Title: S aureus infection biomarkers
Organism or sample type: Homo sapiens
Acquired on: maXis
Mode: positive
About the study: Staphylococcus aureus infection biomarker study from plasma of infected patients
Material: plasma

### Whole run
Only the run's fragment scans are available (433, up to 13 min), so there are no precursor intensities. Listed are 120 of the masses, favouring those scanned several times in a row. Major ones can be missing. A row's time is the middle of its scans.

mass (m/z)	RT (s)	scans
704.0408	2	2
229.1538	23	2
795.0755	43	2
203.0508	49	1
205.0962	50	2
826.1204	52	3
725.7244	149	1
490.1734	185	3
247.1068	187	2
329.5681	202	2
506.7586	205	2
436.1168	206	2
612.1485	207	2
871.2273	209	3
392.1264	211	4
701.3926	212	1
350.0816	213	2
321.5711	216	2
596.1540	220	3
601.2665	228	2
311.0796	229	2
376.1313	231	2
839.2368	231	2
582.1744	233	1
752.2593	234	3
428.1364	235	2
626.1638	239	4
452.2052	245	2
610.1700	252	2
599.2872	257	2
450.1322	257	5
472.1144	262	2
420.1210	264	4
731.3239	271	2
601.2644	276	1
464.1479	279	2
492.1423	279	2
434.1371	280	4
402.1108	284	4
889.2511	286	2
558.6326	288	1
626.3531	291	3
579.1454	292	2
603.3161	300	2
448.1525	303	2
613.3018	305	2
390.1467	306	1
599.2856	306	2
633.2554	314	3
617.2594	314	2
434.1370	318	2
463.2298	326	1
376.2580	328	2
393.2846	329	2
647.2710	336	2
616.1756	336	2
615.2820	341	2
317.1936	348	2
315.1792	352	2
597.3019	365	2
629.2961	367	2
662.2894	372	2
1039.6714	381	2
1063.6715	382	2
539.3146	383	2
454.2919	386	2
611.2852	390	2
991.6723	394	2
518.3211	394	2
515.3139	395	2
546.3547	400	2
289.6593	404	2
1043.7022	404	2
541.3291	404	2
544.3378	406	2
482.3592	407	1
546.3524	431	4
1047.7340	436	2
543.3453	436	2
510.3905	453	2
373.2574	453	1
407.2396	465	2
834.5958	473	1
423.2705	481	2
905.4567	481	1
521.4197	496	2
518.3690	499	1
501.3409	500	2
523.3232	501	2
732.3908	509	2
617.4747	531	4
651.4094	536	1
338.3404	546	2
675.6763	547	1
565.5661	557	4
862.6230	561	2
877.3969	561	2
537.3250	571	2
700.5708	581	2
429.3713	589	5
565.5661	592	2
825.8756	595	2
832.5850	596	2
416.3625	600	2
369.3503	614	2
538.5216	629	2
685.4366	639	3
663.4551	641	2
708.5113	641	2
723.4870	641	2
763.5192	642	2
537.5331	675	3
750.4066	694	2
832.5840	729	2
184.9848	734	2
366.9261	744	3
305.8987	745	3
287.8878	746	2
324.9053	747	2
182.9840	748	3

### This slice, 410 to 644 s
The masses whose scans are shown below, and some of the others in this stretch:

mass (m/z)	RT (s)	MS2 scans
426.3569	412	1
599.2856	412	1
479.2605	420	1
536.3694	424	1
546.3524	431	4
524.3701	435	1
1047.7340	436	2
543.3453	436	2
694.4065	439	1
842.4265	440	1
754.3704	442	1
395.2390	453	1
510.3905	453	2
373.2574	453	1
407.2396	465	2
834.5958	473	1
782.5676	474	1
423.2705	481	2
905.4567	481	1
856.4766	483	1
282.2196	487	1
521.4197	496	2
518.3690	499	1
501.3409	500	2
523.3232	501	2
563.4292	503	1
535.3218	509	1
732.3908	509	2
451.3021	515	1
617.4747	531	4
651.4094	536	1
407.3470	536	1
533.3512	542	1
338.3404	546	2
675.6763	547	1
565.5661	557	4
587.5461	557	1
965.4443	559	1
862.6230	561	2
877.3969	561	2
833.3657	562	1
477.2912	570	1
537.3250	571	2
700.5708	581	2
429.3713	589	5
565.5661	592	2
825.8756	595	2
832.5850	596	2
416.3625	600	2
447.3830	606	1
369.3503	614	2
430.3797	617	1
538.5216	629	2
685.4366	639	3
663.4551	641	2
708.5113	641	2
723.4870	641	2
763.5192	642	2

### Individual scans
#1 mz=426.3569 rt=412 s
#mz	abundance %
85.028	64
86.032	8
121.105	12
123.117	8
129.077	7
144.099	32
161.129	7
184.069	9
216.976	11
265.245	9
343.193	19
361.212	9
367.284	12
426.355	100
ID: The ion is C25H48NO4+.

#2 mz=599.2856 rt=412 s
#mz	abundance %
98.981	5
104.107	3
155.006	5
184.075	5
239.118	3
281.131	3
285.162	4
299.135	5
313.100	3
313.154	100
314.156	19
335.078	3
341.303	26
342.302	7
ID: Tentatively C=CC1=C(C)C(=Cc2[nH]c(Cc3[nH]c(C=C4NC(=O)C(C)=C4C=C)c(C)c3CCC(=O)O)c(CCC(=O)OC)c2C)NC1=O or a related isomer (C34H38N4O6, [M+H]+). Confidence 0.51. Class: Tetrapyrroles and derivatives.
Ranked candidates for C34H38N4O6 [M+H]+:
C=CC1=C(C)C(=Cc2[nH]c(Cc3[nH]c(C=C4NC(=O)C(C)=C4C=C)c(C)c3CCC(=O)O)c(CCC(=O)OC)c2C)NC1=O: 0.18
C=CC1=C(C)C(=O)NC1=Cc1[nH]c(C(C)c2[nH]c(C=C3NC(=O)C(C)=C3C=C)c(C)c2CCC(=O)O)c(CCC(=O)O)c1C: 0.10
C=CC1=C(C)C(=Cc2[nH]c(Cc3[nH]c(C=C4NC(=O)C(C)=C4C=C)c(C)c3CCC(=O)OC)c(CCC(=O)O)c2C)NC1=O: 0.08
C=CC1=C(C)C(=O)NC1=Cc1[nH]c(Cc2[nH]c(C=C3NC(=O)C(C)=C3C=C)c(C)c2CCC(=O)OC)c(CCC(=O)O)c1C: 0.05
something else: 0.59
Fragment ions:
184.075: C12H10NO+
299.135: C12H19N4O5+
313.154: C18H21N2O3+

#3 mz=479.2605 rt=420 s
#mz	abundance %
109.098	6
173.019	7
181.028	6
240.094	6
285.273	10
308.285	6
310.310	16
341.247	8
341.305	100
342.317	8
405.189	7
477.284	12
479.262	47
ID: The ion is C24H40NaO8+. This ion alone may not settle the call. Some main peaks are unassigned, so the spectrum may be mixed.

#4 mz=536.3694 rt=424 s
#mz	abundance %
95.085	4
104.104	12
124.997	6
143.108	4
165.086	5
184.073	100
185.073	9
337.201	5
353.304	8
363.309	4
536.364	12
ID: A weak lead: LPC 19:1, C27H54NO7P, [M+H]+. Confidence 0.53.
Fragment ions:
95.085: C7H11+
184.073: C5H15NO4P+
353.304: C22H41O3+
536.364: C27H55NO7P+ precursor

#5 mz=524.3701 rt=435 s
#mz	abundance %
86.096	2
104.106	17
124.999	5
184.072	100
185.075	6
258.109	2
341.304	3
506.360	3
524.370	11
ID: Lipid: LPC 18:0 (C26H54NO7P, [M+H]+). Branching and the place of the chain on the backbone are not determined.
Fragment ions:
104.106: C5H14NO+
124.999: C2H6O4P+
184.072: C5H15NO4P+
524.370: C26H55NO7P+ precursor

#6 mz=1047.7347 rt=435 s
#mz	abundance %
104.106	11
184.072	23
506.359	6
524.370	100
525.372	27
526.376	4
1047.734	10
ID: Elutes with scan 5, and the two masses fit one molecule, C26H54NO7P, as [M+H]+ there and [2M+H]+ here. The ion is then C52H109N2O14P2+.

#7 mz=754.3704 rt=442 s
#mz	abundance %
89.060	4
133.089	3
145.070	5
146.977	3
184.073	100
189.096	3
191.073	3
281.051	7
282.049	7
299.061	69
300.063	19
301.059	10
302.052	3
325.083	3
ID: Reads as siloxane background ion. A better scan would help confirm this. Confidence 0.93.

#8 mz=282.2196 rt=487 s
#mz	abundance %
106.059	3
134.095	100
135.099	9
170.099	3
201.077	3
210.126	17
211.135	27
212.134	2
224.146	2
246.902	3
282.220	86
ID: [M+H]+ of C20H27N; best candidate, uncertain: N-phenyl-4-(2,4,4-trimethylpentan-2-yl)aniline, CC(C)(C)CC(C)(C)c1ccc(Nc2ccccc2)cc1. Confidence 0.57. Class: Benzene and substituted derivatives.
Ranked candidates for C20H27N [M+H]+:
N-phenyl-4-(2,4,4-trimethylpentan-2-yl)aniline, CC(C)(C)CC(C)(C)c1ccc(Nc2ccccc2)cc1: 0.57
DBDPA, CC(C)(C)c1ccc(Nc2ccc(C(C)(C)C)cc2)cc1: 0.10
4-(2-methylheptan-2-yl)-N-phenylaniline, CCCCCC(C)(C)c1ccc(Nc2ccccc2)cc1: 0.06
something else: 0.27
Fragment ions:
134.095: C9H12N+
210.126: C15H16N+ loss of C5H12
282.220: C20H28N+ precursor

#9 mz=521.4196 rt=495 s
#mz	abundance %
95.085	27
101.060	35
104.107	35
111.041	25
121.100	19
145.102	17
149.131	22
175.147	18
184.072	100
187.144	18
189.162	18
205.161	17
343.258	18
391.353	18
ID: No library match. Formula: undetermined. Low-mass fragments fit 145.102 C11H13+, 104.107 C5H14NO+, 95.085 C7H11+.

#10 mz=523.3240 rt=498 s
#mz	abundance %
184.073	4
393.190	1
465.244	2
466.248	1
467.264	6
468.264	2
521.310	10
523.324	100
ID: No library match. Formula candidates: C29H47O8+, score 0.42.

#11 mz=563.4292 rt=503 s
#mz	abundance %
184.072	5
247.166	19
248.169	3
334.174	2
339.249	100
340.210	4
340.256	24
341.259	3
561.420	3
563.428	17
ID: Ion formula probably C32H60NaO6+. Confidence 0.59.

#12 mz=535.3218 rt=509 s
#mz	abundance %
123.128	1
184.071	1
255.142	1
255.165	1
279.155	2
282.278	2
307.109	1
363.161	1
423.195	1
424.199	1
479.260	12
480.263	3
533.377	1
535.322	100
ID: Likely formula C28H48O8 ([M+Na]+, ion C28H48NaO8+). This ion alone may not settle the call. Confidence 0.78.
Fragment ions:
255.142: C10H23O7+
423.195: C20H32NaO8+
479.260: C24H40NaO8+ loss of C4H8
535.322: C28H48NaO8+ precursor

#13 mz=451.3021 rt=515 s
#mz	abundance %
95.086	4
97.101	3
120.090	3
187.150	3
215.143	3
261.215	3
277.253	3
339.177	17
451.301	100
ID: Ion formula probably C24H44NaO6+. Confidence 0.50.
Fragment ions:
95.086: C7H11+
97.101: C7H13+
215.143: C15H19O+
261.215: C16H30NaO+
277.253: C19H33O+
339.177: C16H28NaO6+
451.301: C24H44NaO6+ precursor

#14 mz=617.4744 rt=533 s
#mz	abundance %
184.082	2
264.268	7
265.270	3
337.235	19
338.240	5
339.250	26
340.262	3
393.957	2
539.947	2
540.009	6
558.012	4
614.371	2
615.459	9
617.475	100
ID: Likely formula C36H66O6 ([M+Na]+, ion C36H66NaO6+). A better scan would help confirm this. Confidence 0.78.

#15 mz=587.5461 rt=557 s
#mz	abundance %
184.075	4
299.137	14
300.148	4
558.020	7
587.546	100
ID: The ion is C36H72N2NaO2+. This ion alone may not settle the call.

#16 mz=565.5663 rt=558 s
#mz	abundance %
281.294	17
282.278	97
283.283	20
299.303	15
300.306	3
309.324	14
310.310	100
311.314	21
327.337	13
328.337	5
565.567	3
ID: Likely N-[2-(hexadecanoylamino)ethyl]octadecanamide, CCCCCCCCCCCCCCCCCC(=O)NCCNC(=O)CCCCCCCCCCCCCCC or a close isomer (C36H72N2O2, [M+H]+). Confidence 0.73. Class: Fatty Acyls.
Fragment ions:
281.294: C18H37N2+
282.278: C18H36NO+
299.303: C18H39N2O+
309.324: C20H41N2+
310.310: C20H40NO+
327.337: C20H43N2O+
565.567: C36H73N2O2+ precursor

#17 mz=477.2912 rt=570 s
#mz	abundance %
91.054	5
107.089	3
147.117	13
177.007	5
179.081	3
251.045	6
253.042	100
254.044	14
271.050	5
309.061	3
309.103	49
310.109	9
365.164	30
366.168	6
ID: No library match. Formula: undetermined. Low-mass fragments fit 147.117 C11H15+, 91.054 C7H7+.

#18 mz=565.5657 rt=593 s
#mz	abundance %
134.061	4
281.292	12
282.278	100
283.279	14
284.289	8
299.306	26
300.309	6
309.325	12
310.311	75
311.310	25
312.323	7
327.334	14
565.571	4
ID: Likely N-[2-(hexadecanoylamino)ethyl]octadecanamide, CCCCCCCCCCCCCCCCCC(=O)NCCNC(=O)CCCCCCCCCCCCCCC or a close isomer (C36H72N2O2, [M+H]+). Confidence 0.73. Class: Fatty Acyls.
Fragment ions:
281.292: C18H37N2+
282.278: C18H36NO+
299.306: C18H39N2O+
309.325: C20H41N2+
310.311: C20H40NO+
312.323: C20H42NO+
327.334: C20H43N2O+

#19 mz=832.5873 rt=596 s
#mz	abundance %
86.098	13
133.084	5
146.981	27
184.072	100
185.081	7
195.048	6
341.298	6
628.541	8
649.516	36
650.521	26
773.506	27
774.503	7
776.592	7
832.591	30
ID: Ion formula probably C46H84NNaO8P+. Confidence 0.61. Class: Glycerophospholipids.
Fragment ions:
146.981: C2H5NaO4P+
185.081: C9H13O4+
773.506: C43H75NaO8P+ loss of C3H9N
774.503: C42H74NNaO8P+ loss of C4H10

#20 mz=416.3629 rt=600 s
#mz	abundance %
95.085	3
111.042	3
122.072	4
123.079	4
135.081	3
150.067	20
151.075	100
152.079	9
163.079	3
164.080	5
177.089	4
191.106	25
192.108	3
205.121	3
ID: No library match. Formula candidates: C26H46N3O+, score 0.60. If right, neutral C26H45N3O, [M+H]+. If C26H46N3O+: assigned product ions: 164.080 C8H10N3O+, 150.067 C7H8N3O+, 123.079 C8H11O+.

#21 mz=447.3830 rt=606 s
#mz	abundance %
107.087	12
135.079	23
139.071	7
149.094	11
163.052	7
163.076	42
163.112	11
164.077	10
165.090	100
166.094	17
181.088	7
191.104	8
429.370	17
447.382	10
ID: Likely formula C29H50O3 ([M+H]+, ion C29H51O3+). Confidence 0.84. Class: Prenol lipids.
Ranked candidates for C29H50O3 [M+H]+:
Tocopherylquinone, CC1=C(C)C(=O)C(CCC(C)(O)CCCC(C)CCCC(C)CCCC(C)C)=C(C)C1=O: 0.50
CC1=C(C)C(=O)C2(CCC(C)CCCC(C)CCCC(C)CCCC(C)C)OC2(C)C1=O: 0.06
CC1=C(C)C2=C(CCC(C)(CCCC(C)CCCC(C)CCCC(C)C)O2)C(C)(O)C1=O: 0.06
Cc1c(O)c(C)c2c(c1CO)OC(C)(CCCC(C)CCCC(C)CCCC(C)C)CC2: 0.05
CC1=C(C)C(C)(O)C(=O)C2=C1OC(C)(CCCC(C)CCCC(C)CCCC(C)C)CC2: 0.04
something else: 0.29
Fragment ions:
135.079: C9H11O+
149.094: C10H13O+
163.112: C11H15O+
165.090: C10H13O2+
191.104: C12H15O2+
429.370: C29H49O2+ loss of H2O
447.382: C29H51O3+ precursor

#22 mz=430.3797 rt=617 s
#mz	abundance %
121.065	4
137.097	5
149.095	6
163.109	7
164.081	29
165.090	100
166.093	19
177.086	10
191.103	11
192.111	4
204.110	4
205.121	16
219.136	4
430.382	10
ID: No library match. Formula candidates: C27H48N3O+, score 0.16. Low-mass fragments fit 137.097 C9H13O+.

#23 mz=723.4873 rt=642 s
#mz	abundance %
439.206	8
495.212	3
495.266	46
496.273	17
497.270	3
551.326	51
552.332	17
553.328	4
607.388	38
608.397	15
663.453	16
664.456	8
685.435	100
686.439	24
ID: Ion formula probably C39H73NaO8P+. This ion alone may not settle the call. Some main peaks are unassigned, so the spectrum may be mixed.

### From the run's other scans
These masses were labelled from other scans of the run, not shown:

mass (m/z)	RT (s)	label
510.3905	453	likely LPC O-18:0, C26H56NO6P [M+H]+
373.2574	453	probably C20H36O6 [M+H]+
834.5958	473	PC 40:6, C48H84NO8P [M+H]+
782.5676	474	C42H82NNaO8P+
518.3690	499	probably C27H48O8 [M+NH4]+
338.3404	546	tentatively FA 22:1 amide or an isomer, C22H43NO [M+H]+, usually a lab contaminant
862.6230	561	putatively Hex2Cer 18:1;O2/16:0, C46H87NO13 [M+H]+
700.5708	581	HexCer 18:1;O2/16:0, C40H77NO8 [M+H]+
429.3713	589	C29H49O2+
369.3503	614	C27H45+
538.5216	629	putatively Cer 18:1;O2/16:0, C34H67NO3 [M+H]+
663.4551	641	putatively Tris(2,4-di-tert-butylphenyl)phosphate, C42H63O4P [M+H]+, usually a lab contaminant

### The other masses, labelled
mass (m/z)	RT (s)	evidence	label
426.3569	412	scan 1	probably C25H48NO4+
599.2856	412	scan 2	tentatively C=CC1=C(C)C(=Cc2[nH]c(Cc3[nH]c(C=C4NC(=O)C(C)=C4C=C)c(C)c3CCC(=O)O)c(CCC(=O)OC)c2C)NC1=O or an isomer, C34H38N4O6 [M+H]+
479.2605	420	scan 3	probably C24H40NaO8+ (the spectrum may be mixed)
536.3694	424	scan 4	tentatively LPC 19:1, C27H54NO7P [M+H]+
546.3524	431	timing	probably [M+Na]+ of the molecule that gives 524.3701 (LPC 18:0)
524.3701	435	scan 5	LPC 18:0, C26H54NO7P [M+H]+
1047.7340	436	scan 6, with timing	probably [2M+H]+ of the molecule that gives 524.3701 (LPC 18:0)
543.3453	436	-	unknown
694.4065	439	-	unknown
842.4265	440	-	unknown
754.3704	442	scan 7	probably a siloxane background ion
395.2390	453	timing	probably [M+Na]+ of the molecule that gives 373.2574 (C20H36O6)
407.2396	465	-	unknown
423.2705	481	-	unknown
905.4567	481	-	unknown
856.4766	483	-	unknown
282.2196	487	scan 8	tentatively N-phenyl-4-(2,4,4-trimethylpentan-2-yl)aniline, C20H27N [M+H]+, usually a lab contaminant
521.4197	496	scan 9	unknown
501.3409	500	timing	probably [M+H]+ of the molecule that gives 518.3690 (C27H48O8)
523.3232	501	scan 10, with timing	probably [M+Na]+ of the molecule that gives 518.3690 (C27H48O8)
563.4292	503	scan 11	tentatively C32H60NaO6+
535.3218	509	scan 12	probably C28H48O8 [M+Na]+
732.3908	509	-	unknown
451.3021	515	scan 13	tentatively C24H44NaO6+
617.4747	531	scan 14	probably C36H66O6 [M+Na]+
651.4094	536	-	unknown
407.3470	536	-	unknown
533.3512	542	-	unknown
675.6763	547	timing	probably [2M+H]+ of the molecule that gives 338.3404 (tentatively FA 22:1 amide or an isomer), usually a lab contaminant
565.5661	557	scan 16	likely N-[2-(hexadecanoylamino)ethyl]octadecanamide or an isomer, C36H72N2O2 [M+H]+, usually a lab contaminant
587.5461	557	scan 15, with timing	probably [M+Na]+ of the molecule that gives 565.5661 (likely N-[2-(hexadecanoylamino)ethyl]octadecanamide or an isomer), usually a lab contaminant
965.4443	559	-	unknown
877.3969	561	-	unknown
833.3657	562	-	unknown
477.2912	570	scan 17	unknown
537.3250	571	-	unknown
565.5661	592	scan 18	likely N-[2-(hexadecanoylamino)ethyl]octadecanamide or an isomer, C36H72N2O2 [M+H]+, usually a lab contaminant
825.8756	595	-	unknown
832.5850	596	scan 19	tentatively C46H84NNaO8P+
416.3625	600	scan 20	unknown
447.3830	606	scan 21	probably C29H50O3 [M+H]+
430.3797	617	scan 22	unknown
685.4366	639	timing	probably [M+Na]+ of the molecule that gives 663.4551 (putatively Tris(2,4-di-tert-butylphenyl)phosphate), usually a lab contaminant
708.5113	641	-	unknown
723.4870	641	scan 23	tentatively C39H73NaO8P+ (the spectrum may be mixed)
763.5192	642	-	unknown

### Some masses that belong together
- At 435 s, 3 masses probably come from one molecule, LPC 18:0 (C26H54NO7P): 524.3701 [M+H]+, 546.3524 [M+Na]+ and 1047.7340 [2M+H]+.
- At 453 s, 2 masses probably come from one molecule, C20H36O6: 373.2574 [M+H]+ and 395.2390 [M+Na]+.
- At 499 s, 3 masses probably come from one molecule, C27H48O8: 518.3690 [M+NH4]+, 501.3409 [M+H]+ and 523.3232 [M+Na]+.
- At 546 s, 2 masses probably come from one molecule, tentatively FA 22:1 amide or an isomer (C22H43NO), usually a lab contaminant: 338.3404 [M+H]+ and 675.6763 [2M+H]+.
- At 557 s, 2 masses probably come from one molecule, likely N-[2-(hexadecanoylamino)ethyl]octadecanamide or an isomer (C36H72N2O2), usually a lab contaminant: 565.5661 [M+H]+ and 587.5461 [M+Na]+.
- At 641 s, 2 masses probably come from one molecule, putatively Tris(2,4-di-tert-butylphenyl)phosphate (C42H63O4P), usually a lab contaminant: 663.4551 [M+H]+ and 685.4366 [M+Na]+.